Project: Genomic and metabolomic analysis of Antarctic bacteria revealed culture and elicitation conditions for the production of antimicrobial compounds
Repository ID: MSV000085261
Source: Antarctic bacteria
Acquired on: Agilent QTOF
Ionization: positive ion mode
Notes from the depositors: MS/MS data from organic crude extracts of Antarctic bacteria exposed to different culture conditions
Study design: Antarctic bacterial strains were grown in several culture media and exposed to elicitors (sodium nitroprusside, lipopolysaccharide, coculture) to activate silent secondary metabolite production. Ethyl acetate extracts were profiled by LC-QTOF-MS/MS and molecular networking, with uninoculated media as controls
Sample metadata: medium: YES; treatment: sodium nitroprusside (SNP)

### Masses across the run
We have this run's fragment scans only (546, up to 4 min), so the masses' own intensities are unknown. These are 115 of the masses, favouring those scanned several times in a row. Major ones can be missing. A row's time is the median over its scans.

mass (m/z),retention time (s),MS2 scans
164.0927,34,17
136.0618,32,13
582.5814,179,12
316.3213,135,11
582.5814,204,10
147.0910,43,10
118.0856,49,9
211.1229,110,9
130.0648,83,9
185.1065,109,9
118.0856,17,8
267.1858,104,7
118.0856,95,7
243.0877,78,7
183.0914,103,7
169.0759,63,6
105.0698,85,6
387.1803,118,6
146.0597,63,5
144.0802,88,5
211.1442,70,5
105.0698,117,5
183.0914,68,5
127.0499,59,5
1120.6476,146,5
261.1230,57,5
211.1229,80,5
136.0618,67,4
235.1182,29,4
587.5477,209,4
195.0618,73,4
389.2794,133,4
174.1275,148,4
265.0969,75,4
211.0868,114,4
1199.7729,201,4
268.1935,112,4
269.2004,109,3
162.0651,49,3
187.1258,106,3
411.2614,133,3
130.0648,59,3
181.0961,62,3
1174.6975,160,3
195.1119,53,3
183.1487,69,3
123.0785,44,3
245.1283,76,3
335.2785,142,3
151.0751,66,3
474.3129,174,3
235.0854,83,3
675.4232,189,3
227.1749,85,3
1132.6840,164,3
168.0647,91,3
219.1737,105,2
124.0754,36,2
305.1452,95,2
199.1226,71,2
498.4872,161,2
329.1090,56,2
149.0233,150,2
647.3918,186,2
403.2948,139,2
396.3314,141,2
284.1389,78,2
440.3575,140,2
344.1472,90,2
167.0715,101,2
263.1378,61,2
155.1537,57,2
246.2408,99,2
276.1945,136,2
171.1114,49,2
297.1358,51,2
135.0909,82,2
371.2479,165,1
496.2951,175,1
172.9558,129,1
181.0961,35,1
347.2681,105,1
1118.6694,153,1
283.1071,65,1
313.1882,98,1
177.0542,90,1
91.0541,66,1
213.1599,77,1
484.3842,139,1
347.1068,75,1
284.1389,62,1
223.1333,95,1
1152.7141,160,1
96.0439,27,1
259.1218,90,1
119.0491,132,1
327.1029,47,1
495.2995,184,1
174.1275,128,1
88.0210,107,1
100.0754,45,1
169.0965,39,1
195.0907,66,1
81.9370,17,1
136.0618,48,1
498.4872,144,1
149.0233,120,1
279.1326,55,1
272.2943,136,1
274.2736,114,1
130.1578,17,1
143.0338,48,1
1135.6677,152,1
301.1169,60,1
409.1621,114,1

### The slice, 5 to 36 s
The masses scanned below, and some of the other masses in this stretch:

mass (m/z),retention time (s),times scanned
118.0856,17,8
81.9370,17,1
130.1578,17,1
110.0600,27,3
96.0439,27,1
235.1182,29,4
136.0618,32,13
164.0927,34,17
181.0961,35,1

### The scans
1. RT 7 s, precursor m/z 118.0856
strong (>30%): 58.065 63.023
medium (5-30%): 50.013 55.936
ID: Ion formula probably C5H12NO2+.
Annotated peaks: 58.065: C3H8N+ loss of C2H4O2

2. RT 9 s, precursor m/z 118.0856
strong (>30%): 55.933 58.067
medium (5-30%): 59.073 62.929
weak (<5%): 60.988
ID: The ion is C5H12NO2+. Much of the strong signal is not assigned to this ion.

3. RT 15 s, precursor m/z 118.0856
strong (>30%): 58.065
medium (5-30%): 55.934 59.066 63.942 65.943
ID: Ion formula probably C5H12NO2+.
Annotated peaks: 58.065: C3H8N+ loss of C2H4O2

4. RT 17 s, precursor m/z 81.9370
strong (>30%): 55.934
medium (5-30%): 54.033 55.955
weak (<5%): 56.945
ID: Likely inorganic or metal-containing ion.

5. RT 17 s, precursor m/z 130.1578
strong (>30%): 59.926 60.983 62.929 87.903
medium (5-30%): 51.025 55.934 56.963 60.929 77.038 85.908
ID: Ion formula probably C8H20N+. A better scan would help confirm this. Much of the strong signal is not assigned to this ion.

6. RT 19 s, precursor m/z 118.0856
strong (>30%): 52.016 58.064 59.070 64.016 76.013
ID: The ion is C5H12NO2+. Much of the strong signal is not assigned to this ion.

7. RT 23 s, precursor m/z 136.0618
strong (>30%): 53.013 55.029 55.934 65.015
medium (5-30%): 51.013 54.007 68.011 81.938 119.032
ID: The ion is C5H6N5+.
Annotated peaks: 65.015: C3HN2+ loss of C2H5N3 | 55.029: C2H3N2+ loss of C3H3N3 | 53.013: C2HN2+ loss of C3H5N3

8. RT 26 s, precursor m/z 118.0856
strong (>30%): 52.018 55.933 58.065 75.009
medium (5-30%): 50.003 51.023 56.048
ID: Ion formula probably C5H12NO2+.

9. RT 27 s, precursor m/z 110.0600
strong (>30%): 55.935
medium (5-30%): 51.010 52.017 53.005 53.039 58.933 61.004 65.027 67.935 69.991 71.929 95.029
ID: The ion is C6H8NO+. A better scan would help confirm this. Much of the strong signal is not assigned to this ion.

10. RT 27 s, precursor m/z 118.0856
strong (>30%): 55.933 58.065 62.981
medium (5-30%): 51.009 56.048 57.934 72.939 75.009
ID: The ion is C5H12NO2+. Much of the strong signal is not assigned to this ion.

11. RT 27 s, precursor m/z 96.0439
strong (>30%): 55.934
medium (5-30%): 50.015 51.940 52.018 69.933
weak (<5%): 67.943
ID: Ion formula probably C5H6NO+. Much of the strong signal is not assigned to this ion.

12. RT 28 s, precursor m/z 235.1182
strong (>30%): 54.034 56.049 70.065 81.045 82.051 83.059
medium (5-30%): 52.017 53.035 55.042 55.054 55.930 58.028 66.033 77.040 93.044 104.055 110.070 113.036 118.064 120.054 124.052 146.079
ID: [M+H]+ of C11H14N4O2; a weak lead is Cyclo(his-pro), O=C1C(Cc2cnc[nH]2)N=C(O)C2CCCN12 or something close to it.
Structure candidates for C11H14N4O2 [M+H]+, most likely first: 0.35 Cyclo(his-pro), O=C1C(Cc2cnc[nH]2)N=C(O)C2CCCN12 | 0.65 other
Annotated peaks: 120.054: C6H6N3+ loss of C5H9NO2 | 118.064: C8H8N+ loss of C3H7N3O2 | 110.070: C5H8N3+ loss of C6H7NO2 | 93.044: C5H5N2+ loss of C6H10N2O2 | 83.059: C4H7N2+ loss of C7H8N2O2 | 81.045: C4H5N2+ loss of C7H10N2O2 | 70.065: C4H8N+ loss of C7H7N3O2 | 66.033: C4H4N+ loss of C7H11N3O2 | 58.028: C2H4NO+ loss of C9H11N3O | 56.049: C3H6N+ loss of C8H9N3O2 | 55.054: C4H7+ loss of C7H8N4O2 | 54.034: C3H4N+ loss of C8H11N3O2 | 52.017: C3H2N+ loss of C8H13N3O2

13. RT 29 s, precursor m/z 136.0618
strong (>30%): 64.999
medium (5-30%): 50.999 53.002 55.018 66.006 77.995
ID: Ion formula probably C5H6N5+. A better scan would help confirm this. Much of the strong signal is not assigned to this ion.

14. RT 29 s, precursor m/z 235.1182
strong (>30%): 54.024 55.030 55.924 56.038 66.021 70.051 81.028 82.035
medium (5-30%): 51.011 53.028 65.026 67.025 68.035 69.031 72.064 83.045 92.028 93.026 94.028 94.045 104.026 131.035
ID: The ion is C11H15N4O2+. A better scan would help confirm this. Much of the strong signal is not assigned to this ion.

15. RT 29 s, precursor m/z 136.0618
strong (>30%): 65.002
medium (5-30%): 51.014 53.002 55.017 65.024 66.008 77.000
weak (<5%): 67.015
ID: Ion formula probably C5H6N5+. A better scan would help confirm this. Much of the strong signal is not assigned to this ion.

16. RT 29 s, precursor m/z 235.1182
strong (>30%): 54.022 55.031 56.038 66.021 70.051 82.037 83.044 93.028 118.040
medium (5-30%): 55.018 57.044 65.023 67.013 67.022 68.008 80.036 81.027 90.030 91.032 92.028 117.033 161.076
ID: The ion is C11H15N4O2+. A better scan would help confirm this.

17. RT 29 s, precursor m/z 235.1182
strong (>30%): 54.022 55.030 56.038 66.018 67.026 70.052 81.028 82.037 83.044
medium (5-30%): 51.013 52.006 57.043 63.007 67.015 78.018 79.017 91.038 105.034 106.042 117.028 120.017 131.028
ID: The ion is C11H15N4O2+. A better scan would help confirm this. Much of the strong signal is not assigned to this ion.

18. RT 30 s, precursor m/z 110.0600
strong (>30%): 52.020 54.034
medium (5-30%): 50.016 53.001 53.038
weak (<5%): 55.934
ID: C6H8NO+; most likely C6H7NO as [M+H]+. No structure assigned.
Structure candidates for C6H7NO [M+H]+, most likely first: 0.20 3,6-dihydro-2H-furo[2,3-b]pyrrole, c1cc2c([nH]1)OCC2 | 0.09 Vince lactam, O=C1NC2C=CC1C2 | 0.07 2-ethenyl-1-hydroxypyrrole, C=Cc1cccn1O | 0.64 other
Annotated peaks: 54.034: C3H4N+ loss of C3H4O | 53.038: C4H5+ loss of C2H3NO | 53.001: C3HO+ loss of C3H7N

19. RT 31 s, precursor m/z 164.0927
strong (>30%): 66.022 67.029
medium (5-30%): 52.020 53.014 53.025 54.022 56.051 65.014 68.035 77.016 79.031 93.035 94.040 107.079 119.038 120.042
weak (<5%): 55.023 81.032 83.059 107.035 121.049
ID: [M+H]+ of C7H9N5, probably 6-dimethylaminopurine, CN(C)c1ncnc2nc[nH]c12.
Structure candidates for C7H9N5 [M+H]+, most likely first: 0.86 6-dimethylaminopurine, CN(C)c1ncnc2nc[nH]c12 | 0.14 other
Annotated peaks: 107.035: C4H3N4+ loss of C3H7N | 94.040: C4H4N3+ loss of C3H6N2 | 67.029: C3H3N2+ loss of C4H7N3 | 65.014: C3HN2+ loss of C4H9N3 | 53.014: C2HN2+ loss of C5H9N3 | 52.020: C3H2N+ loss of C4H8N4

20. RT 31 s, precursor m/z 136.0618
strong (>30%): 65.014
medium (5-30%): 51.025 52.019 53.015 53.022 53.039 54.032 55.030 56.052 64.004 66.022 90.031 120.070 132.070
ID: The ion is C5H6N5+. A better scan would help confirm this.
Annotated peaks: 65.014: C3HN2+ loss of C2H5N3 | 55.030: C2H3N2+ loss of C3H3N3 | 53.015: C2HN2+ loss of C3H5N3 | 52.019: C3H2N+ loss of C2H4N4

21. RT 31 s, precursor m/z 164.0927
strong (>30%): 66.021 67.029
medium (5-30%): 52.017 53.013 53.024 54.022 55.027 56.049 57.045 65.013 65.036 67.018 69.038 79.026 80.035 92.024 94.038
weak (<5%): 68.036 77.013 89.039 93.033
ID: [M+H]+ of C7H9N5, probably 6-dimethylaminopurine, CN(C)c1ncnc2nc[nH]c12.
Structure candidates for C7H9N5 [M+H]+, most likely first: 0.86 6-dimethylaminopurine, CN(C)c1ncnc2nc[nH]c12 | 0.14 other
Annotated peaks: 92.024: C4H2N3+ loss of C3H8N2 | 67.029: C3H3N2+ loss of C4H7N3 | 65.013: C3HN2+ loss of C4H9N3 | 57.045: C2H5N2+ loss of C5H5N3 | 56.049: C3H6N+ loss of C4H4N4 | 53.013: C2HN2+ loss of C5H9N3 | 52.017: C3H2N+ loss of C4H8N4

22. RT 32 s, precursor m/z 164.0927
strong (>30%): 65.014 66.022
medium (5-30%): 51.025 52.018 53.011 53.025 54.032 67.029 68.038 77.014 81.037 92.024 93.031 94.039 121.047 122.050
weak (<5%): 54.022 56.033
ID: [M+H]+ of C7H9N5, probably 6-dimethylaminopurine, CN(C)c1ncnc2nc[nH]c12.
Structure candidates for C7H9N5 [M+H]+, most likely first: 0.85 6-dimethylaminopurine, CN(C)c1ncnc2nc[nH]c12 | 0.15 other
Annotated peaks: 94.039: C4H4N3+ loss of C3H6N2 | 92.024: C4H2N3+ loss of C3H8N2 | 77.014: C4HN2+ loss of C3H9N3 | 67.029: C3H3N2+ loss of C4H7N3 | 65.014: C3HN2+ loss of C4H9N3 | 54.032: C3H4N+ loss of C4H6N4 | 52.018: C3H2N+ loss of C4H8N4

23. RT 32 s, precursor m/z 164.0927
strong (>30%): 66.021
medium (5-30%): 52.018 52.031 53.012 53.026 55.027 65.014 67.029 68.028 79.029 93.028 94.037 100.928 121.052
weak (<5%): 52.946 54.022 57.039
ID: [M+H]+ of C7H9N5, probably 6-dimethylaminopurine, CN(C)c1ncnc2nc[nH]c12.
Structure candidates for C7H9N5 [M+H]+, most likely first: 0.87 6-dimethylaminopurine, CN(C)c1ncnc2nc[nH]c12 | 0.13 other
Annotated peaks: 121.052: C5H5N4+ loss of C2H5N | 79.029: C4H3N2+ loss of C3H7N3 | 67.029: C3H3N2+ loss of C4H7N3 | 65.014: C3HN2+ loss of C4H9N3 | 53.012: C2HN2+ loss of C5H9N3 | 52.018: C3H2N+ loss of C4H8N4

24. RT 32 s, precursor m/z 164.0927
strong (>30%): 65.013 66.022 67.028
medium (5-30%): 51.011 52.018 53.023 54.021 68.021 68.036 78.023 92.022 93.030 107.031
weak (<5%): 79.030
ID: [M+H]+ of C7H9N5, probably 6-dimethylaminopurine, CN(C)c1ncnc2nc[nH]c12.
Structure candidates for C7H9N5 [M+H]+, most likely first: 0.86 6-dimethylaminopurine, CN(C)c1ncnc2nc[nH]c12 | 0.14 other
Annotated peaks: 92.022: C4H2N3+ loss of C3H8N2 | 79.030: C4H3N2+ loss of C3H7N3 | 67.028: C3H3N2+ loss of C4H7N3 | 65.013: C3HN2+ loss of C4H9N3 | 52.018: C3H2N+ loss of C4H8N4

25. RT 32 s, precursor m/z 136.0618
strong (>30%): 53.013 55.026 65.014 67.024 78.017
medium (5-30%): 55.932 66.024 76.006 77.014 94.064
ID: The ion is C5H6N5+. A better scan would help confirm this.
Annotated peaks: 77.014: C4HN2+ loss of CH5N3 | 65.014: C3HN2+ loss of C2H5N3 | 53.013: C2HN2+ loss of C3H5N3

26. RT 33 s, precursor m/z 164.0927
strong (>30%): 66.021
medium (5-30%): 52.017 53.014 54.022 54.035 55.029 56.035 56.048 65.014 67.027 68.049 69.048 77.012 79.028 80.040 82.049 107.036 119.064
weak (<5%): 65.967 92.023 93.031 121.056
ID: [M+H]+ of C7H9N5; best candidate, uncertain: 6-dimethylaminopurine, CN(C)c1ncnc2nc[nH]c12.
Structure candidates for C7H9N5 [M+H]+, most likely first: 0.53 6-dimethylaminopurine, CN(C)c1ncnc2nc[nH]c12 | 0.03 N,N-dimethylpurin-4-amine, CN(C)C12N=CN=CC1=NC=N2 | 0.44 other
Annotated peaks: 107.036: C4H3N4+ loss of C3H7N | 79.028: C4H3N2+ loss of C3H7N3 | 77.012: C4HN2+ loss of C3H9N3 | 68.049: C4H6N+ loss of C3H4N4 | 65.014: C3HN2+ loss of C4H9N3 | 56.048: C3H6N+ loss of C4H4N4 | 55.029: C2H3N2+ loss of C5H7N3 | 54.035: C3H4N+ loss of C4H6N4 | 53.014: C2HN2+ loss of C5H9N3 | 52.017: C3H2N+ loss of C4H8N4

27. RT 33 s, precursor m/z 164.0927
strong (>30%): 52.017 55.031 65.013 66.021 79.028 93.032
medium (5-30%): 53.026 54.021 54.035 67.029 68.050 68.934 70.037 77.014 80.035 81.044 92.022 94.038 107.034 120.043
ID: [M+H]+ of C7H9N5; best candidate, uncertain: 6-dimethylaminopurine, CN(C)c1ncnc2nc[nH]c12.
Structure candidates for C7H9N5 [M+H]+, most likely first: 0.53 6-dimethylaminopurine, CN(C)c1ncnc2nc[nH]c12 | 0.03 N,N-dimethylpurin-4-amine, CN(C)C12N=CN=CC1=NC=N2 | 0.44 other
Annotated peaks: 107.034: C4H3N4+ loss of C3H7N | 81.044: C4H5N2+ loss of C3H5N3 | 79.028: C4H3N2+ loss of C3H7N3 | 77.014: C4HN2+ loss of C3H9N3 | 68.050: C4H6N+ loss of C3H4N4 | 67.029: C3H3N2+ loss of C4H7N3 | 65.013: C3HN2+ loss of C4H9N3 | 54.035: C3H4N+ loss of C4H6N4 | 52.017: C3H2N+ loss of C4H8N4

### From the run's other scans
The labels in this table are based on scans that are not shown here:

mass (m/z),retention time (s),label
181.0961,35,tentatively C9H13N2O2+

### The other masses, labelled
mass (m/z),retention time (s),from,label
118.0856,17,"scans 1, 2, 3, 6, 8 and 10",tentatively C5H12NO2+
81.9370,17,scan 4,probably an inorganic or metal-containing ion
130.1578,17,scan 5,tentatively C8H20N+ (the spectrum may be mixed)
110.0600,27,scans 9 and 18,probably C6H7NO [M+H]+
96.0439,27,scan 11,tentatively C5H6NO+ (the spectrum may be mixed)
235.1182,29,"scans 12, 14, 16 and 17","tentatively Cyclo(his-pro) or an isomer, C11H14N4O2 [M+H]+"
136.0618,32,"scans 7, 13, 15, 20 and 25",C5H6N5+
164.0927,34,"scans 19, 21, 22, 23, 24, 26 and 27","likely 6-dimethylaminopurine, C7H9N5 [M+H]+"